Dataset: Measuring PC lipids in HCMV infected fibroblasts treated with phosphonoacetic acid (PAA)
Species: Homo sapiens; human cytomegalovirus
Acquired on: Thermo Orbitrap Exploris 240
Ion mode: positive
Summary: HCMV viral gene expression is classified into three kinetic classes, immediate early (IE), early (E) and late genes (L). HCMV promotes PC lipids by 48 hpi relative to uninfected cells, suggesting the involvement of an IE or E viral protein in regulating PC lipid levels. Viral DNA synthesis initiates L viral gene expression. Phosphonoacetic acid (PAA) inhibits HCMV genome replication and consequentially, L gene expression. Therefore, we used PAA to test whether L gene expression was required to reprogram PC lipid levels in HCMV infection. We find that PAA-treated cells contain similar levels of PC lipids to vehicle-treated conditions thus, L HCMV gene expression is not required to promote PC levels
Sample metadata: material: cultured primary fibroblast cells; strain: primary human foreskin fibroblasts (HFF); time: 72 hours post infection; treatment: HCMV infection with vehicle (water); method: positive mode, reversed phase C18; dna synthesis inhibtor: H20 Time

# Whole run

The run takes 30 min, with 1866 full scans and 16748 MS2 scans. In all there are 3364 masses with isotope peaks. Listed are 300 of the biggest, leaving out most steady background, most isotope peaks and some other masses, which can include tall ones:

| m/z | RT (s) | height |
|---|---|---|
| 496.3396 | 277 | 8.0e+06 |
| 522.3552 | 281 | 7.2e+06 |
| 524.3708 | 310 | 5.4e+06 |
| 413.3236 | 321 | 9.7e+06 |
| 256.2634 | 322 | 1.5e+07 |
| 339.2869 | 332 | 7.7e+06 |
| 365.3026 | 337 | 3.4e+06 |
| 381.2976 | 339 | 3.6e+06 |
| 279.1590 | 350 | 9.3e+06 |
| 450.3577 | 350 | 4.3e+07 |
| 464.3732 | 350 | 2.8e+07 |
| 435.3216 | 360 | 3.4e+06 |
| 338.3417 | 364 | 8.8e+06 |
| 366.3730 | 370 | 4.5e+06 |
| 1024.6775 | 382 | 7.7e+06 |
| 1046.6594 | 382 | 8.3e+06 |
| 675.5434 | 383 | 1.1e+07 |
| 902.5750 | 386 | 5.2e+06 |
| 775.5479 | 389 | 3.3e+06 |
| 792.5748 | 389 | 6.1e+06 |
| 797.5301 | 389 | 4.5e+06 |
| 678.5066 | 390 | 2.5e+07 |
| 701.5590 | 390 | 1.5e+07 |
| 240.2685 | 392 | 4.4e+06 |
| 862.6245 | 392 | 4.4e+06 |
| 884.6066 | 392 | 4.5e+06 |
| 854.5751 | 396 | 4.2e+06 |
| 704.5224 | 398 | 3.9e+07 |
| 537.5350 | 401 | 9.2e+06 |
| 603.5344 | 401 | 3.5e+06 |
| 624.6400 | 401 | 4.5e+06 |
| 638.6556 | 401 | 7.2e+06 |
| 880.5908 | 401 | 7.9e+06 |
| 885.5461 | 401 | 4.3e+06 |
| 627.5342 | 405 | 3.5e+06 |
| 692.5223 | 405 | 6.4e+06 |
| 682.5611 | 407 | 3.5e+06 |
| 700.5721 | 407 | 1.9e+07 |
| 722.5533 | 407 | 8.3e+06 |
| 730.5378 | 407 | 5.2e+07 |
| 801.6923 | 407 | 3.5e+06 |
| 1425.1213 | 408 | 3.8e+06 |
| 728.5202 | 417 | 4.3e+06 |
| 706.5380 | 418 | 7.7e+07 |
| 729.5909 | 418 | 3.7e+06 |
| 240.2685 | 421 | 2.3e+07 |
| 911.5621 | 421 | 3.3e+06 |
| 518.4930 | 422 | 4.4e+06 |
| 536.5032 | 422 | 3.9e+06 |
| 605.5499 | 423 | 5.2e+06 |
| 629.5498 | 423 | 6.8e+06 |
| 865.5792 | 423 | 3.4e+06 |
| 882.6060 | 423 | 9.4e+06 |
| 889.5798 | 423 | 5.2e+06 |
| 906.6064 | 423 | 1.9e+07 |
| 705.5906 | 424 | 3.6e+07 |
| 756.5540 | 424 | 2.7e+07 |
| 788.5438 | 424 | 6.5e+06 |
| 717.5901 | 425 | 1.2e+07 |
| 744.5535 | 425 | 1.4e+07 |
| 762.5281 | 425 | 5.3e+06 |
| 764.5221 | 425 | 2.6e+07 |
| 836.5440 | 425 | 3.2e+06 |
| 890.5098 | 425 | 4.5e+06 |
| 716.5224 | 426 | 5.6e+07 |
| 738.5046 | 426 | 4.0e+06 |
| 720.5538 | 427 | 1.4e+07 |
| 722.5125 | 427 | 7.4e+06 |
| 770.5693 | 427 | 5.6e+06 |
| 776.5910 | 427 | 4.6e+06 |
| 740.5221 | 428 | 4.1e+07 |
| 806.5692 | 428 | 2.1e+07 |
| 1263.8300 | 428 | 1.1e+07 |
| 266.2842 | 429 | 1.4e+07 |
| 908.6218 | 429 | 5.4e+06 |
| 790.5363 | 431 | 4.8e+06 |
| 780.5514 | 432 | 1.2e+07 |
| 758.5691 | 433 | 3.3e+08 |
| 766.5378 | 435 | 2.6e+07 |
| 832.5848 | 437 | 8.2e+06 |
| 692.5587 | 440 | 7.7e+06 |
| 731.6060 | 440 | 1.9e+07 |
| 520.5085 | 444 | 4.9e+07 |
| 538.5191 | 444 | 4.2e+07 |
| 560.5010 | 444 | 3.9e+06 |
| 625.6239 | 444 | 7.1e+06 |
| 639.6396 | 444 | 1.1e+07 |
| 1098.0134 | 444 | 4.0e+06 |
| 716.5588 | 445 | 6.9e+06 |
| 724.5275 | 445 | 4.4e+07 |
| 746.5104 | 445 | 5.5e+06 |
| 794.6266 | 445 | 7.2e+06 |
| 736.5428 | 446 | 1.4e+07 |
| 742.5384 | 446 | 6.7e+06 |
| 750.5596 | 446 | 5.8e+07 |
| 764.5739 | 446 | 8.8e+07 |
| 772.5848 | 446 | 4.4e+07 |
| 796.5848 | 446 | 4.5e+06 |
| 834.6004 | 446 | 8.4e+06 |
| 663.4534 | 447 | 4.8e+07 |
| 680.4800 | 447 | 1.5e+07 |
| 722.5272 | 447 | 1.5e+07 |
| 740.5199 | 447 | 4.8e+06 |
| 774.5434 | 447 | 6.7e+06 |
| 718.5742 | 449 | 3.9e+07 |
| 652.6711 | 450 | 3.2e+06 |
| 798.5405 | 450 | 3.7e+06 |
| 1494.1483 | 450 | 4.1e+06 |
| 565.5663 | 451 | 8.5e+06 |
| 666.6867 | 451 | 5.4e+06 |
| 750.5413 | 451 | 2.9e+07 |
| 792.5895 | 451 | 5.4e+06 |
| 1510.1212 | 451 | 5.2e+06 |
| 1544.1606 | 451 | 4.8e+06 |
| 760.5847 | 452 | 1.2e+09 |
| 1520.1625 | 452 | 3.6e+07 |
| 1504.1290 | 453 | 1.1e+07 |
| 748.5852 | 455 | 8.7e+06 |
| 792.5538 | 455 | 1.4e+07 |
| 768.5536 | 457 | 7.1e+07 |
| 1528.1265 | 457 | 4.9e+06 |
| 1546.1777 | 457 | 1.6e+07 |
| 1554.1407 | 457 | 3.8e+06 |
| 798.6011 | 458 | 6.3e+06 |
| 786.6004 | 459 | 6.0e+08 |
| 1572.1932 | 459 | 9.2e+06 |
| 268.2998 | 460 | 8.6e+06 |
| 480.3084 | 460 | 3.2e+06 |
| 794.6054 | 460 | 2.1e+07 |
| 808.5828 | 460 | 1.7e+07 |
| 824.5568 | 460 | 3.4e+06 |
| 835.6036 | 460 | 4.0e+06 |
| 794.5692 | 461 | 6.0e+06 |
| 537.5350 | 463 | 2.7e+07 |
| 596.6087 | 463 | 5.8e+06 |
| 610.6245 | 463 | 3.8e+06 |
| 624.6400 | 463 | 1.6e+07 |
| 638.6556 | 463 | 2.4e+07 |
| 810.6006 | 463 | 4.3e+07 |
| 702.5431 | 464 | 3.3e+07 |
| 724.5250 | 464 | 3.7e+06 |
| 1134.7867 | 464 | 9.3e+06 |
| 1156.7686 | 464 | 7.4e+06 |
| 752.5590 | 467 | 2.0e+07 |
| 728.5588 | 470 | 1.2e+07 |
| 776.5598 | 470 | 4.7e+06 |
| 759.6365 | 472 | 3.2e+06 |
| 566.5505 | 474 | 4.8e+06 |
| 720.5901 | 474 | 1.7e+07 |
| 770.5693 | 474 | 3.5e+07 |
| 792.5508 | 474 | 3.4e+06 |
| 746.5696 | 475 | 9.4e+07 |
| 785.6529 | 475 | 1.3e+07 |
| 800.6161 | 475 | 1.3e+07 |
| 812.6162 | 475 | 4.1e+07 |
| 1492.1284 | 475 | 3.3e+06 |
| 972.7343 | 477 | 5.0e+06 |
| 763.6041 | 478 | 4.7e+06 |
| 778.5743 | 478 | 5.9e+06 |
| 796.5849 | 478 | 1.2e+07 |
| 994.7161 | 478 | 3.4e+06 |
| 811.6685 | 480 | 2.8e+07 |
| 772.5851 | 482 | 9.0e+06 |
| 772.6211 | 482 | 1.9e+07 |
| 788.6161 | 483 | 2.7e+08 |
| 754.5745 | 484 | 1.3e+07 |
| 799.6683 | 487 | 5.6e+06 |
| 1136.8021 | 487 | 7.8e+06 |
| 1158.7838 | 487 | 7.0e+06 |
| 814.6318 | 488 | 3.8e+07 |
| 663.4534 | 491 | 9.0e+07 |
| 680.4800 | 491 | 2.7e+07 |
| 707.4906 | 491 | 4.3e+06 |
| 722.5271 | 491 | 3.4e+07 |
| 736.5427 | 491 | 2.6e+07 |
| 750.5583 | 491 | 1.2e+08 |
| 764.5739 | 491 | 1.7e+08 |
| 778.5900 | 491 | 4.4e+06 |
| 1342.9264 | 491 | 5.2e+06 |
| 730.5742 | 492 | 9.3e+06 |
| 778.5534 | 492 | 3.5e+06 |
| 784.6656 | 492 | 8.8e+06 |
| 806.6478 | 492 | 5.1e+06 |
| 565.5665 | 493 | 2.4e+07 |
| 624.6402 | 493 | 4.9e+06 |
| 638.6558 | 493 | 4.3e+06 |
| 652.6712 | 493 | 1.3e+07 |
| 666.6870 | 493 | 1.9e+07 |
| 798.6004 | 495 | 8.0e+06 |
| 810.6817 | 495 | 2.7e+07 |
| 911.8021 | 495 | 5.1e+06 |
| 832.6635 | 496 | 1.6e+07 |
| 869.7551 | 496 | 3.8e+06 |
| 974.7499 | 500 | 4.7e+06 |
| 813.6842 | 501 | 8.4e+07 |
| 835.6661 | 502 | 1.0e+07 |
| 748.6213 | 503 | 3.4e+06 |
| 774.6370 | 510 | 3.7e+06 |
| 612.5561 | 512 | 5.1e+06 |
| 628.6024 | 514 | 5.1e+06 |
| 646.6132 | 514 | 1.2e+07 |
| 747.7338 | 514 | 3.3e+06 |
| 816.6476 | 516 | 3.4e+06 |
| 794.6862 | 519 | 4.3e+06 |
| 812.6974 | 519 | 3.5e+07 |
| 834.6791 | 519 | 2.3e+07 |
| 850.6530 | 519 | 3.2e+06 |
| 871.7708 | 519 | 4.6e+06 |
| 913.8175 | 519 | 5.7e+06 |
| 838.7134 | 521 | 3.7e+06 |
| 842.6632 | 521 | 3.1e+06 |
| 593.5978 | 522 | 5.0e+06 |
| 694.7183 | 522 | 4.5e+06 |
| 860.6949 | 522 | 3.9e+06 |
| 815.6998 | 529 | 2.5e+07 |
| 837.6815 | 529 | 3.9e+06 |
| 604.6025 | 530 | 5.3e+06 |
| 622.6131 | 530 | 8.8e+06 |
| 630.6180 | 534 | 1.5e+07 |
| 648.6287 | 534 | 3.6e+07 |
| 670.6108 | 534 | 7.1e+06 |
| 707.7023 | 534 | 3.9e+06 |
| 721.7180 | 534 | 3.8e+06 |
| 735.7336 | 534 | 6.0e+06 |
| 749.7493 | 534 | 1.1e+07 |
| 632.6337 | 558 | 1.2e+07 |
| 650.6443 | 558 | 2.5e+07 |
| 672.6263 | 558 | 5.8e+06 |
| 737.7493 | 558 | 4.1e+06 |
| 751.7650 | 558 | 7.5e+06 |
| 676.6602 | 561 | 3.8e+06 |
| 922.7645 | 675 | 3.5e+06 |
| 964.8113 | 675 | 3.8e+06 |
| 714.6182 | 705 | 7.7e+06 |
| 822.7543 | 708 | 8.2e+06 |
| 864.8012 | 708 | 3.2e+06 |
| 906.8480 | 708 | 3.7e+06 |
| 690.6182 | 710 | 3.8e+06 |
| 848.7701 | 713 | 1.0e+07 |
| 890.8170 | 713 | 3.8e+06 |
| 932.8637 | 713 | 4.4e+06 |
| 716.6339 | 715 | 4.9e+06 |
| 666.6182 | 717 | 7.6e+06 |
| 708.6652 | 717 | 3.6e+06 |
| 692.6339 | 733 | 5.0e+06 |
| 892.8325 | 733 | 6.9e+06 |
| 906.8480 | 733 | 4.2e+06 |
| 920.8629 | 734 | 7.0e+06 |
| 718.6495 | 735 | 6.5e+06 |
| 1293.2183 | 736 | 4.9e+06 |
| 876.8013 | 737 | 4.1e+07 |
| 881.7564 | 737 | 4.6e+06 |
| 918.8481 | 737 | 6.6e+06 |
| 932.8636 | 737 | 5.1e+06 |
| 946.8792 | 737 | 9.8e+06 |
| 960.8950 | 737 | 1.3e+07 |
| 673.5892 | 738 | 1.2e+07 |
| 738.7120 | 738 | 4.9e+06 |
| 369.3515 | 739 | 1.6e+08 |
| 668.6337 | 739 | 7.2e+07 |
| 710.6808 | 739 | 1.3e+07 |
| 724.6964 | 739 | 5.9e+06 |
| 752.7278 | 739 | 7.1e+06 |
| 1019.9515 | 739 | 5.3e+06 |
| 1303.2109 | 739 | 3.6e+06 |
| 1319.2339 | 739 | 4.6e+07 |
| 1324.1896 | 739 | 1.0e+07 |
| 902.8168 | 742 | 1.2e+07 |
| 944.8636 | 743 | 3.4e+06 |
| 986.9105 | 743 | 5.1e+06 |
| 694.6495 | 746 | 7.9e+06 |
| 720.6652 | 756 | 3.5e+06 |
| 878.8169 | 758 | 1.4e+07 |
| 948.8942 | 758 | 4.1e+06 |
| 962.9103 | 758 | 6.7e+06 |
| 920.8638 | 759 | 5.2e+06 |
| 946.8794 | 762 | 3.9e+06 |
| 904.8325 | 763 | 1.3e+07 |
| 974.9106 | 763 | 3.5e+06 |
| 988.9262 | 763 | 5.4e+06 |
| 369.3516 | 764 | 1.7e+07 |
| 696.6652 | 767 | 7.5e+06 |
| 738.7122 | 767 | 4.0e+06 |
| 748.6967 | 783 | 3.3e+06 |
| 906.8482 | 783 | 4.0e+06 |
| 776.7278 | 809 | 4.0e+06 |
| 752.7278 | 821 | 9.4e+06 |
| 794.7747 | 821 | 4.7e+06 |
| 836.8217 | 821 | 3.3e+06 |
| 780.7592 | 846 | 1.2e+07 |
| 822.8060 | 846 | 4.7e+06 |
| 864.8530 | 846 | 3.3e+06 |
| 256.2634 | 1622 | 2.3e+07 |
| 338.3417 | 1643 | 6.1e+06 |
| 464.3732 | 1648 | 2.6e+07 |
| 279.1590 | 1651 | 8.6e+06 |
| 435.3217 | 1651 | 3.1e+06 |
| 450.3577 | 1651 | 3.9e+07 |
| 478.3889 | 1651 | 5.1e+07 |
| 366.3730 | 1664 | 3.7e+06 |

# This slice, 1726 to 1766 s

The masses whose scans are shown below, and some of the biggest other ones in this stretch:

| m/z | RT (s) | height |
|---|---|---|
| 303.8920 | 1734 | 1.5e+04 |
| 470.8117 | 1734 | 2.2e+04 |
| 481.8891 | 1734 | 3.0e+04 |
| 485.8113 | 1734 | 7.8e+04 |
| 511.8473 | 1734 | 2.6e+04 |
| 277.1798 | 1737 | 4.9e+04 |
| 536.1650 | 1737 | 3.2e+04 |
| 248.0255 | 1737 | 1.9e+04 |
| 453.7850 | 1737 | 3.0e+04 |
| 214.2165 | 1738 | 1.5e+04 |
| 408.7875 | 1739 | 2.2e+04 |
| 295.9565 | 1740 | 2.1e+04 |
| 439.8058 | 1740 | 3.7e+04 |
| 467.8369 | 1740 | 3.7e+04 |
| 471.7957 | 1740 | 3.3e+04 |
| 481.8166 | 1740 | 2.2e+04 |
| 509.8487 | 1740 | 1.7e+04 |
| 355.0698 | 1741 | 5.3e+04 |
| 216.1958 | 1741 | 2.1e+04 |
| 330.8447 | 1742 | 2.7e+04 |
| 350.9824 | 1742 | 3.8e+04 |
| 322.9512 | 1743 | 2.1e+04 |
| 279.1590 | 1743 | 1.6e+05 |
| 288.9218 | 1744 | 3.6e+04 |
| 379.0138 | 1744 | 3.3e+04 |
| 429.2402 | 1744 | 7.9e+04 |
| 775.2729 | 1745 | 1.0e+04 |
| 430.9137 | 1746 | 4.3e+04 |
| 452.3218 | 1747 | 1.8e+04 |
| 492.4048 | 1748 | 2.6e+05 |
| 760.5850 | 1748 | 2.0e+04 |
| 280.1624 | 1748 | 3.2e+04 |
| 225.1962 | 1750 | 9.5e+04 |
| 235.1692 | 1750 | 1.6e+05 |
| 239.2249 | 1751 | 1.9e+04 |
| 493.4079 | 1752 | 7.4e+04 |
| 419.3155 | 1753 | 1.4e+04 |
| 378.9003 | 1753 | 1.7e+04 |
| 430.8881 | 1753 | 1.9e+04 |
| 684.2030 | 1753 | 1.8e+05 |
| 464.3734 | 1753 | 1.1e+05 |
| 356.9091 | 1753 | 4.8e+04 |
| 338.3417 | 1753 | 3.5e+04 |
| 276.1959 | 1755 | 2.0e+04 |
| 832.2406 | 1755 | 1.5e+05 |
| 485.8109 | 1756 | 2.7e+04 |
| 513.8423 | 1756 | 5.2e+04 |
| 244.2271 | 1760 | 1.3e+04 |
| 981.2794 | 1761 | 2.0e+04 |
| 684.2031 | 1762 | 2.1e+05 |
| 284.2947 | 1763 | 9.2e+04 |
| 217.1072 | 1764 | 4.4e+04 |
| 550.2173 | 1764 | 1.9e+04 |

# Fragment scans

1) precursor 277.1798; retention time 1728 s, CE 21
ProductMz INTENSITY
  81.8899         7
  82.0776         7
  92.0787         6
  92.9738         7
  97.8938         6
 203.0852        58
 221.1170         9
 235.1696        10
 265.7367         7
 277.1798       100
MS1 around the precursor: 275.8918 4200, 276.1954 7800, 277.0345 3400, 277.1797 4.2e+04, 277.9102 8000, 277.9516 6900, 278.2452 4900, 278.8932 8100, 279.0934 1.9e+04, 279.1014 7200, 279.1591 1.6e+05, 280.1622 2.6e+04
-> Best ion formula, uncertain: C17H25O3+.

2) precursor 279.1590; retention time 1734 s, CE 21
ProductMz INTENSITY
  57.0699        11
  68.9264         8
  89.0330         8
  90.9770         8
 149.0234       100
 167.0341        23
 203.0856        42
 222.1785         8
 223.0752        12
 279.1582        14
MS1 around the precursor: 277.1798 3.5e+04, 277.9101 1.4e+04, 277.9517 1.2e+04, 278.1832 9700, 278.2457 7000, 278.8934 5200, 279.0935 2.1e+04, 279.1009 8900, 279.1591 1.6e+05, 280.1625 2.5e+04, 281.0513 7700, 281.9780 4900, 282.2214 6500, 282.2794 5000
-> The ion is C16H23O4+. Likely class: Benzene and substituted derivatives. A better scan would help confirm this.
Peak assignments: 57.0699 C4H9+; 149.0234 C8H5O3+; 167.0341 C8H7O4+; 279.1582 C16H23O4+ (precursor)
Chance of each structure for C16H22O4 [M+H]+: 0.12 O=C1CCC2(CC1)OOC1(O2)C2CC3CC(C2)CC1C3; 0.06 Octyl hydrogen phthalate, CCCCCCCCOC(=O)c1ccccc1C(=O)O; 0.05 Diisobutyl phthalate, CC(C)COC(=O)c1ccccc1C(=O)OCC(C)C; 0.77 other

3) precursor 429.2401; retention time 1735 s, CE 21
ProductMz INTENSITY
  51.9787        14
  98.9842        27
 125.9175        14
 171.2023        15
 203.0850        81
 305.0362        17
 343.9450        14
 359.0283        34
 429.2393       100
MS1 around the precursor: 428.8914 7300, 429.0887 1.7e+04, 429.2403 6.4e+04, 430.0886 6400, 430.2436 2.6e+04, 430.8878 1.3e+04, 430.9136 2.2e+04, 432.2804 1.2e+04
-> Reads as siloxane background ion. A better scan would help confirm this.

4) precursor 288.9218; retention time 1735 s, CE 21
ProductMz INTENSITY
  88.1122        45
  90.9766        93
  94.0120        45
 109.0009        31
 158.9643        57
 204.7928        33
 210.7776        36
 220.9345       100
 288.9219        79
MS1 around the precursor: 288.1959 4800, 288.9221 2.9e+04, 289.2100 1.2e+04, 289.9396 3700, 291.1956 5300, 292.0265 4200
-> Reads as inorganic or metal-containing ion.

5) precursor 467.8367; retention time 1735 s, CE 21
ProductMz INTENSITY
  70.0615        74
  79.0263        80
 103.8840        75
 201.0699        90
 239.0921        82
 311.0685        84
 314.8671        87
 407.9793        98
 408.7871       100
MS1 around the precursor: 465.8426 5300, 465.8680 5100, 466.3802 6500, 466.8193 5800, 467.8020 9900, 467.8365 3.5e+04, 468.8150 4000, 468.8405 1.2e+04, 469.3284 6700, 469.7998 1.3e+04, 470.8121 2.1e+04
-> Reads as inorganic or metal-containing ion. A better scan would help confirm this.

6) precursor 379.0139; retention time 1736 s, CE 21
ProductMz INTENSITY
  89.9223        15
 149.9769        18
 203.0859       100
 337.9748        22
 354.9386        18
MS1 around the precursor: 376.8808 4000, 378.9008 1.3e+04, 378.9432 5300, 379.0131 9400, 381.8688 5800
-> Reads as inorganic or metal-containing ion. The spectrum may be mixed.

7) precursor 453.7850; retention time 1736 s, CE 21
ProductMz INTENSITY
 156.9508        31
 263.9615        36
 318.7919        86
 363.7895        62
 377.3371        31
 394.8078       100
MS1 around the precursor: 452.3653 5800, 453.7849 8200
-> Reads as inorganic or metal-containing ion.

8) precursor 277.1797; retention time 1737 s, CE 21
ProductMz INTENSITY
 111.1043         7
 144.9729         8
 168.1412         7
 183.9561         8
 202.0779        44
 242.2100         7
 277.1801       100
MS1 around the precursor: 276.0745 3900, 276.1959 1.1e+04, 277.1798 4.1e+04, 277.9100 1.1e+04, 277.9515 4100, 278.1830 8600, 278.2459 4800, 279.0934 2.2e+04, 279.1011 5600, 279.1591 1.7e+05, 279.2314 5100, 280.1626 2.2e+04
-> Best ion formula, uncertain: C17H25O3+. A better scan would help confirm this.

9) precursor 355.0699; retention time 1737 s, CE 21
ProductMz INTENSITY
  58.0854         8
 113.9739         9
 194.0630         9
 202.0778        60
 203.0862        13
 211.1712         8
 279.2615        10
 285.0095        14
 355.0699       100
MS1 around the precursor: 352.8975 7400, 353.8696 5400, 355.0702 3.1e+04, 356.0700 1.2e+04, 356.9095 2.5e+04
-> Reads as siloxane background ion. A better scan would help confirm this.

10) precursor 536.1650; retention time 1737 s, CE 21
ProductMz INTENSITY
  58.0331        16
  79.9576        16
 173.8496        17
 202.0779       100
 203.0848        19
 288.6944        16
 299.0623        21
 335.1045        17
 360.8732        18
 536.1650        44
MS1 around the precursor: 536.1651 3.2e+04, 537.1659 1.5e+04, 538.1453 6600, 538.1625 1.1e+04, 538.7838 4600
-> Reads as siloxane background ion. A better scan would help confirm this.

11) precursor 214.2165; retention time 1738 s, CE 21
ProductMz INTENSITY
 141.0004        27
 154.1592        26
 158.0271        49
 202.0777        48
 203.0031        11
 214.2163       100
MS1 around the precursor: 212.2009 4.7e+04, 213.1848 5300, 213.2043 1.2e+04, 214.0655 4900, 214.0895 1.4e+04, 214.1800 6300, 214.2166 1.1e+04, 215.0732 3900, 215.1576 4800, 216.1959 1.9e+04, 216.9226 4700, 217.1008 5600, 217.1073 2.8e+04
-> Best ion formula, uncertain: C13H28NO+. The spectrum may be mixed.

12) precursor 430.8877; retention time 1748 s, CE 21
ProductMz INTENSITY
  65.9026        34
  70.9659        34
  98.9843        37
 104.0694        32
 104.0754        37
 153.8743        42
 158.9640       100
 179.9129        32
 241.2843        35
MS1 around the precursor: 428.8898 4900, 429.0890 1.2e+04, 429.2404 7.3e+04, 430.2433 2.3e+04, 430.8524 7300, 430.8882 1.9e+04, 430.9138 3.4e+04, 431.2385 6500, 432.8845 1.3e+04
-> Reads as inorganic or metal-containing ion. The spectrum may be mixed.

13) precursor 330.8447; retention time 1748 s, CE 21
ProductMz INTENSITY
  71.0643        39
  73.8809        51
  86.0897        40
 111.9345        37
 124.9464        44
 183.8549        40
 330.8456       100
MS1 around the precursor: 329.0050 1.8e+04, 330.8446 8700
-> Reads as inorganic or metal-containing ion.

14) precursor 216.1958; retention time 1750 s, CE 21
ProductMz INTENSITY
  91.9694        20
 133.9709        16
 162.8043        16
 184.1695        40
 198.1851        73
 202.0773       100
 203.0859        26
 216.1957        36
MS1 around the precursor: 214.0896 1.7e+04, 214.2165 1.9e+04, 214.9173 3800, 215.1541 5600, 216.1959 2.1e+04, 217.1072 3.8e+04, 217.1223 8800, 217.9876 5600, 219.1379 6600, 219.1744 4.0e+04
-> The ion is C12H26NO2+. Much of the strong signal is not assigned to this ion.

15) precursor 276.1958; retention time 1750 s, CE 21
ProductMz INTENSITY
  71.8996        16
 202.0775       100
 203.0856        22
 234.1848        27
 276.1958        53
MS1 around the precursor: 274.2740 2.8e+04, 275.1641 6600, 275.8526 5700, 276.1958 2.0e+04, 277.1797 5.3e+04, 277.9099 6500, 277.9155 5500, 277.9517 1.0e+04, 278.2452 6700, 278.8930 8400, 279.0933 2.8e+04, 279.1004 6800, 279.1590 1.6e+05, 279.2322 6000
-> Best ion formula, uncertain: C17H26NO2+. This ion alone may not settle the call. Much of the strong signal is not assigned to this ion.

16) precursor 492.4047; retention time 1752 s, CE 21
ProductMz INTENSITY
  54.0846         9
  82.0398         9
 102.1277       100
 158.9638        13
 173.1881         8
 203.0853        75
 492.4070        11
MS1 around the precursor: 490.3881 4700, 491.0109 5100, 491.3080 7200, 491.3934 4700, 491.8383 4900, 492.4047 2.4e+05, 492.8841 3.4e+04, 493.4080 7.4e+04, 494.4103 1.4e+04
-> [M+H]+ of C30H53NO4; probably CCCCCCNC(=O)CCC(C)C1CCC2C3C(O)CC4CC(O)CCC4(C)C3CC(O)C12C or a near isomer.
Peak assignments: 102.1277 C6H16N+; 492.4070 C30H54NO4+ (precursor)
Chance of each structure for C30H53NO4 [M+H]+: 0.25 CCCCCCNC(=O)CCC(C)C1CCC2C3C(O)CC4CC(O)CCC4(C)C3CC(O)C12C; 0.07 CCCCCCNC(=O)CCC(C)C1CCC2C3C(O)C(O)C4CC(O)CCC4(C)C3CCC12C (in silico); 0.68 other

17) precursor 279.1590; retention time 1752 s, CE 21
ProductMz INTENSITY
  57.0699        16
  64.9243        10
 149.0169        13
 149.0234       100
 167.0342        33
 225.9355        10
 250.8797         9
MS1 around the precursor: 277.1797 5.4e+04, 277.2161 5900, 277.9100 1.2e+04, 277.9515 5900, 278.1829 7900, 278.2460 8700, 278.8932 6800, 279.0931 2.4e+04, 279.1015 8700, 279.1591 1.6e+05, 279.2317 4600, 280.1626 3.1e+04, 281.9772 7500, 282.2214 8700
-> [M+H]+ of C16H22O4; best candidate, uncertain: MEHP, CCCCC(CC)COC(=O)c1ccccc1C(=O)O. Likely class: Benzene and substituted derivatives.
Peak assignments: 57.0699 C4H9+; 149.0234 C8H5O3+; 167.0342 C8H7O4+
Chance of each structure for C16H22O4 [M+H]+: 0.65 MEHP, CCCCC(CC)COC(=O)c1ccccc1C(=O)O; 0.04 Octyl hydrogen phthalate, CCCCCCCCOC(=O)c1ccccc1C(=O)O; 0.31 other

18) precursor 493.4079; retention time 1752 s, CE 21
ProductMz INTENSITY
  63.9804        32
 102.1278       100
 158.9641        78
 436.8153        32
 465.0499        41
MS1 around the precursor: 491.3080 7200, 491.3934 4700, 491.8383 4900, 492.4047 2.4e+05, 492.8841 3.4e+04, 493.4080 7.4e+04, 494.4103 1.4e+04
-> Best ion formula, uncertain: C30H54NO4+. The selected precursor is its M+1 isotope peak.

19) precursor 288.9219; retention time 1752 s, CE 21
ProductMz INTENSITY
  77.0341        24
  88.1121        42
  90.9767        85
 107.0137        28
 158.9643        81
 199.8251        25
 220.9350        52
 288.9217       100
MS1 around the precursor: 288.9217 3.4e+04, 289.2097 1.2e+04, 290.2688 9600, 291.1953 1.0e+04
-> Reads as inorganic or metal-containing ion.

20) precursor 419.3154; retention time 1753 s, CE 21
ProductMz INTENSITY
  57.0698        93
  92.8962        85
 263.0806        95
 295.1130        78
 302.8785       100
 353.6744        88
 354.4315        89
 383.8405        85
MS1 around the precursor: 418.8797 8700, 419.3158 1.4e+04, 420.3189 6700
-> Best ion formula, uncertain: C26H43O4+. A better scan would help confirm this. Much of the strong signal is not assigned to this ion.

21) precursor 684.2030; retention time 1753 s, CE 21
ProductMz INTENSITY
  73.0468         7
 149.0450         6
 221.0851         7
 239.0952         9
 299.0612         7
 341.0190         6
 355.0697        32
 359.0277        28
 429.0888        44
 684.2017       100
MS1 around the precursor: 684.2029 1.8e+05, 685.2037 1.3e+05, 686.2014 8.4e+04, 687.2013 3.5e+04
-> Reads as siloxane background ion.

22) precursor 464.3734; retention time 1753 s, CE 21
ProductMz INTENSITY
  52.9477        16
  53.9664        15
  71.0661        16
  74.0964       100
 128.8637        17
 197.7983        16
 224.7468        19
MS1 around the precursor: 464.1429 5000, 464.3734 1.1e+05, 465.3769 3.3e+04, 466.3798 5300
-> Best ion formula, uncertain: C28H50NO4+.
Peak assignments: 74.0964 C4H12N+

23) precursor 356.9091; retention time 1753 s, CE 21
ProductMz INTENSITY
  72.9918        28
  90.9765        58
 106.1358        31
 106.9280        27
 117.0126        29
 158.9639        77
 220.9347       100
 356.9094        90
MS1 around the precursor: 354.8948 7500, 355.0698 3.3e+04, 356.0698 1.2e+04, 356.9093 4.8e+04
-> Reads as inorganic or metal-containing ion.

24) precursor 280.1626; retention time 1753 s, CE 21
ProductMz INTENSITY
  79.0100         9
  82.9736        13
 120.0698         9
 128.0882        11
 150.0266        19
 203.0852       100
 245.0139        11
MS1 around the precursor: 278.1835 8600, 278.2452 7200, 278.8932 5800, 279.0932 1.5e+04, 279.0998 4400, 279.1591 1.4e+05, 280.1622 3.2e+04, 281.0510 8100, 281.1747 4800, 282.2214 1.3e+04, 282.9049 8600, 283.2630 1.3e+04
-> Best ion formula, uncertain: C16H23O4+. The selected precursor is its M+1 isotope peak.

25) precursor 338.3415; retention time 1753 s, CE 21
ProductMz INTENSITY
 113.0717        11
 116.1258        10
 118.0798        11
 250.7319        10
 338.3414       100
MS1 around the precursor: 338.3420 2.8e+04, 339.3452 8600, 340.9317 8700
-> Best ion formula, uncertain: C22H44NO+. A better scan would help confirm this.

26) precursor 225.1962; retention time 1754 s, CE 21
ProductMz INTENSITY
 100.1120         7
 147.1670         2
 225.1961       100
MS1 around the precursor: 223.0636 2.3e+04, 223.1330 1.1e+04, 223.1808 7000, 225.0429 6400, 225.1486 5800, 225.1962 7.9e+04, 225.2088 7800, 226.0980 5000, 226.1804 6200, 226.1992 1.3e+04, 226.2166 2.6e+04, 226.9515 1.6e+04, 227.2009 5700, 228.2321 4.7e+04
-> The ion is C13H25N2O+. A better scan would help confirm this.
Peak assignments: 100.1120 C6H14N+; 225.1961 C13H25N2O+ (precursor)
Chance of each structure for C13H24N2O [M+H]+: 0.29 Dicyclohexylurea, O=C(NC1CCCCC1)NC1CCCCC1; 0.71 other

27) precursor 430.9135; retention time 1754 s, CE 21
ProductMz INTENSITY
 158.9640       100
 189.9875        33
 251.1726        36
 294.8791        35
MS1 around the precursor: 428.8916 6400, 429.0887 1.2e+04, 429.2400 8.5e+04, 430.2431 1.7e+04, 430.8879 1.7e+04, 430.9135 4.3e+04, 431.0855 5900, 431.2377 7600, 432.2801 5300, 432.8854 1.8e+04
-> Reads as salt cluster ion. The spectrum may be mixed.

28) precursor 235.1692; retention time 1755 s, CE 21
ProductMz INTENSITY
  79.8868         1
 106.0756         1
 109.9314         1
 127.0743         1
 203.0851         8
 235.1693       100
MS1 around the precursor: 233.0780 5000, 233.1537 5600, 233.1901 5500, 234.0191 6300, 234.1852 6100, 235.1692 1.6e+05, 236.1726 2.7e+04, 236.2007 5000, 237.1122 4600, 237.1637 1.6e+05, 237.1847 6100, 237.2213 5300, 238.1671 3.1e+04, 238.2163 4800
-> Best ion formula, uncertain: C15H23O2+.

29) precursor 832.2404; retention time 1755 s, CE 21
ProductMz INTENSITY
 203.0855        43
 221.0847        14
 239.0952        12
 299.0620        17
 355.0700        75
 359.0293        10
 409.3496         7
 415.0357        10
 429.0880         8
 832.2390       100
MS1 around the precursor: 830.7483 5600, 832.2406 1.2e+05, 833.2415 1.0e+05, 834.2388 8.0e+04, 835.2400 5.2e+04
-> Reads as siloxane background ion.

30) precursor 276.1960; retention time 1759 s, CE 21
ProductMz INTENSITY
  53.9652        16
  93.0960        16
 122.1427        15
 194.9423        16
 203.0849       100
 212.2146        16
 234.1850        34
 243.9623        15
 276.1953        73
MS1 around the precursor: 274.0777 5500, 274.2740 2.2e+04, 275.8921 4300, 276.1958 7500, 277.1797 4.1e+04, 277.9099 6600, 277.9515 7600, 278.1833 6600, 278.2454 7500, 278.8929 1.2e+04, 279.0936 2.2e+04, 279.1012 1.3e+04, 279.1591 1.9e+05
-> Best ion formula, uncertain: C17H26NO2+. A better scan would help confirm this. Much of the strong signal is not assigned to this ion.

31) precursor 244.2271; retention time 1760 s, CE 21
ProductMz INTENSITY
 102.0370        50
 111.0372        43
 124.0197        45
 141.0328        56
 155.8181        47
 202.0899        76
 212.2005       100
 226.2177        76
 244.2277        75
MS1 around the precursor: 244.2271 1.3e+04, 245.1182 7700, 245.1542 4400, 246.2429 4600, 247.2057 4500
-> The ion is C14H30NO2+. Much of the strong signal is not assigned to this ion.

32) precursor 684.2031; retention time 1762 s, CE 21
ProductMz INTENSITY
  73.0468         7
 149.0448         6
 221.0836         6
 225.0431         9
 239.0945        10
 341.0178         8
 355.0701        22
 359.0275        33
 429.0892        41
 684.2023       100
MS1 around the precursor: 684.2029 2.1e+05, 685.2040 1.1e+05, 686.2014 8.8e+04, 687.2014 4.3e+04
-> Reads as siloxane background ion.

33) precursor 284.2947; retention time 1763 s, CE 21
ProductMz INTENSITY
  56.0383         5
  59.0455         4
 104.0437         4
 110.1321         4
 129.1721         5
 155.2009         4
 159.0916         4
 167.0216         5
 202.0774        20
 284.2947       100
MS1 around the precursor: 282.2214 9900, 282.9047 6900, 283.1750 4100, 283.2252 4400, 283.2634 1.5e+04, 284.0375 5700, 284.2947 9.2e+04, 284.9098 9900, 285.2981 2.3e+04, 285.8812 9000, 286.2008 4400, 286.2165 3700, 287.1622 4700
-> Best ion formula, uncertain: C18H38NO+.

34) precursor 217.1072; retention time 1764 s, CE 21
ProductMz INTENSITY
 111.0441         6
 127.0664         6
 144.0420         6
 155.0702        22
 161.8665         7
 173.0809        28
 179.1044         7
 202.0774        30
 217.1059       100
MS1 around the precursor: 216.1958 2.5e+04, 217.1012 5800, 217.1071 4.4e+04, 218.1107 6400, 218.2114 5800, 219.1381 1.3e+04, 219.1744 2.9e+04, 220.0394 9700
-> Best ion formula, uncertain: C10H17O5+. The call may need more than this one scan.
Peak assignments: 111.0441 C6H7O2+; 155.0702 C8H11O3+ (C2H6O2 lost); 173.0809 C8H13O4+ (C2H4O lost); 217.1059 C10H17O5+ (precursor)
Chance of each structure: 0.10 bis(2-hydroxyethyl) hexanedioate, O=C(CCCCC(=O)OCCO)OCCO as [M+H-H2O]+; 0.10 Lactone G (AA-DEG), O=C1CCCCC(=O)OCCOCCO1 as [M+H]+; 0.07 6-[2-(2-hydroxyethoxy)ethoxy]-6-oxohexanoic acid, O=C(O)CCCCC(=O)OCCOCCO as [M+H-H2O]+; 0.73 other

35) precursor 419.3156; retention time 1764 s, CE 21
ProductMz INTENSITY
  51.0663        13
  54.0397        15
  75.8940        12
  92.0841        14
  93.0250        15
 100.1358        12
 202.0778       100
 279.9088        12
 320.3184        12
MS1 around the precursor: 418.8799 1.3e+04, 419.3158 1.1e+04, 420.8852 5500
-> Best ion formula, uncertain: C26H43O4+. A better scan would help confirm this. Much of the strong signal is not assigned to this ion. The spectrum may be mixed.

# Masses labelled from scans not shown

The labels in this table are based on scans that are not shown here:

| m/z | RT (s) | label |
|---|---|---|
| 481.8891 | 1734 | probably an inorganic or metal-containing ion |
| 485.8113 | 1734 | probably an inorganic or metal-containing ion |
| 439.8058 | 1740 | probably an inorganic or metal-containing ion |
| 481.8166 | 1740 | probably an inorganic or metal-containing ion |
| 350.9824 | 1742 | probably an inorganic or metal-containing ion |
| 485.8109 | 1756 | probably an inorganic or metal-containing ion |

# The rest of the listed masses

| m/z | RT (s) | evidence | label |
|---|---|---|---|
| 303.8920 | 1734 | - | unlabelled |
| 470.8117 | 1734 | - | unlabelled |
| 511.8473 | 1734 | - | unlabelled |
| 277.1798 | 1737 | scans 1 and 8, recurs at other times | tentatively C17H25O3+ (perhaps background, or a peak's tail) |
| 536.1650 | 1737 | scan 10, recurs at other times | probably a siloxane background ion (perhaps background, or a peak's tail) |
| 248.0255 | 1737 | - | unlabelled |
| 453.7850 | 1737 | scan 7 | probably an inorganic or metal-containing ion |
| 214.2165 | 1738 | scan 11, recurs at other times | tentatively C13H28NO+ (the spectrum may be mixed) (perhaps background, or a peak's tail) |
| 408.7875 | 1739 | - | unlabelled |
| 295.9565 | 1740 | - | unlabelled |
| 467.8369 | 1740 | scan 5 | probably an inorganic or metal-containing ion |
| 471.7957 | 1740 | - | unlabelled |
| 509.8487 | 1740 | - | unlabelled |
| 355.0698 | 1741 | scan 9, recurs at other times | probably a siloxane background ion (perhaps background, or a peak's tail) |
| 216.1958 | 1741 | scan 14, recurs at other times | probably C12H26NO2+ (the spectrum may be mixed) (perhaps background, or a peak's tail) |
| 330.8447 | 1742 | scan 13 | probably an inorganic or metal-containing ion |
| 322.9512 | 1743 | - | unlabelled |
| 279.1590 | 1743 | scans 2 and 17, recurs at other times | tentatively MEHP, C16H22O4 [M+H]+, usually a lab contaminant (perhaps background, or a peak's tail) |
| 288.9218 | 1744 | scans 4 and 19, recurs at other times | probably an inorganic or metal-containing ion (perhaps background, or a peak's tail) |
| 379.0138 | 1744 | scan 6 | probably an inorganic or metal-containing ion |
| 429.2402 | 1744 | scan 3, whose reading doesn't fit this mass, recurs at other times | unlabelled (perhaps background, or a peak's tail) |
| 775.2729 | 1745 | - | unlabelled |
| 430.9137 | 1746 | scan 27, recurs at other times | probably a salt cluster ion (perhaps background, or a peak's tail) |
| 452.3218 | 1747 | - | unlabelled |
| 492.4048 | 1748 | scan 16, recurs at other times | likely CCCCCCNC(=O)CCC(C)C1CCC2C3C(O)CC4CC(O)CCC4(C)C3CC(O)C12C or an isomer, C30H53NO4 [M+H]+ (perhaps background, or a peak's tail) |
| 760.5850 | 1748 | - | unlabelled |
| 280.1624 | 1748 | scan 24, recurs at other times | perhaps an isotope peak of C16H23O4+ (perhaps background, or a peak's tail) |
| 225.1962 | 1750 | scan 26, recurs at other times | probably C13H25N2O+ (perhaps background, or a peak's tail) |
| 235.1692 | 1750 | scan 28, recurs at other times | tentatively C15H23O2+ (perhaps background, or a peak's tail) |
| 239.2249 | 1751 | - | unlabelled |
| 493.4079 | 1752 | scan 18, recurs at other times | perhaps an isotope peak of C30H54NO4+ (perhaps background, or a peak's tail) |
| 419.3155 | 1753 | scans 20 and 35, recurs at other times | tentatively C26H43O4+ (the spectrum may be mixed) (perhaps background, or a peak's tail) |
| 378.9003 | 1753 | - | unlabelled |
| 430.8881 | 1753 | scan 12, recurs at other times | probably an inorganic or metal-containing ion (perhaps background, or a peak's tail) |
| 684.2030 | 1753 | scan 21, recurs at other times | probably a siloxane background ion (perhaps background, or a peak's tail) |
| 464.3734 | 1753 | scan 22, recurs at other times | tentatively C28H50NO4+ (perhaps background, or a peak's tail) |
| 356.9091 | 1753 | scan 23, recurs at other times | probably an inorganic or metal-containing ion (perhaps background, or a peak's tail) |
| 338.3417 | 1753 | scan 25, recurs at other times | tentatively C22H44NO+ (perhaps background, or a peak's tail) |
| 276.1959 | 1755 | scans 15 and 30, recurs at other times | tentatively C17H26NO2+ (the spectrum may be mixed) (perhaps background, or a peak's tail) |
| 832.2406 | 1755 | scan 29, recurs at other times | probably a siloxane background ion (perhaps background, or a peak's tail) |
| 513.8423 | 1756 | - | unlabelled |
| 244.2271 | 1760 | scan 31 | probably C14H30NO2+ (the spectrum may be mixed) |
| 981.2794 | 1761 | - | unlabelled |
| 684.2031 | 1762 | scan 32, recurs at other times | probably a siloxane background ion (perhaps background, or a peak's tail) |
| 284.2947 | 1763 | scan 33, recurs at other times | tentatively C18H38NO+ (perhaps background, or a peak's tail) |
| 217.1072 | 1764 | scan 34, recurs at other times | tentatively C10H17O5+ (perhaps background, or a peak's tail) |
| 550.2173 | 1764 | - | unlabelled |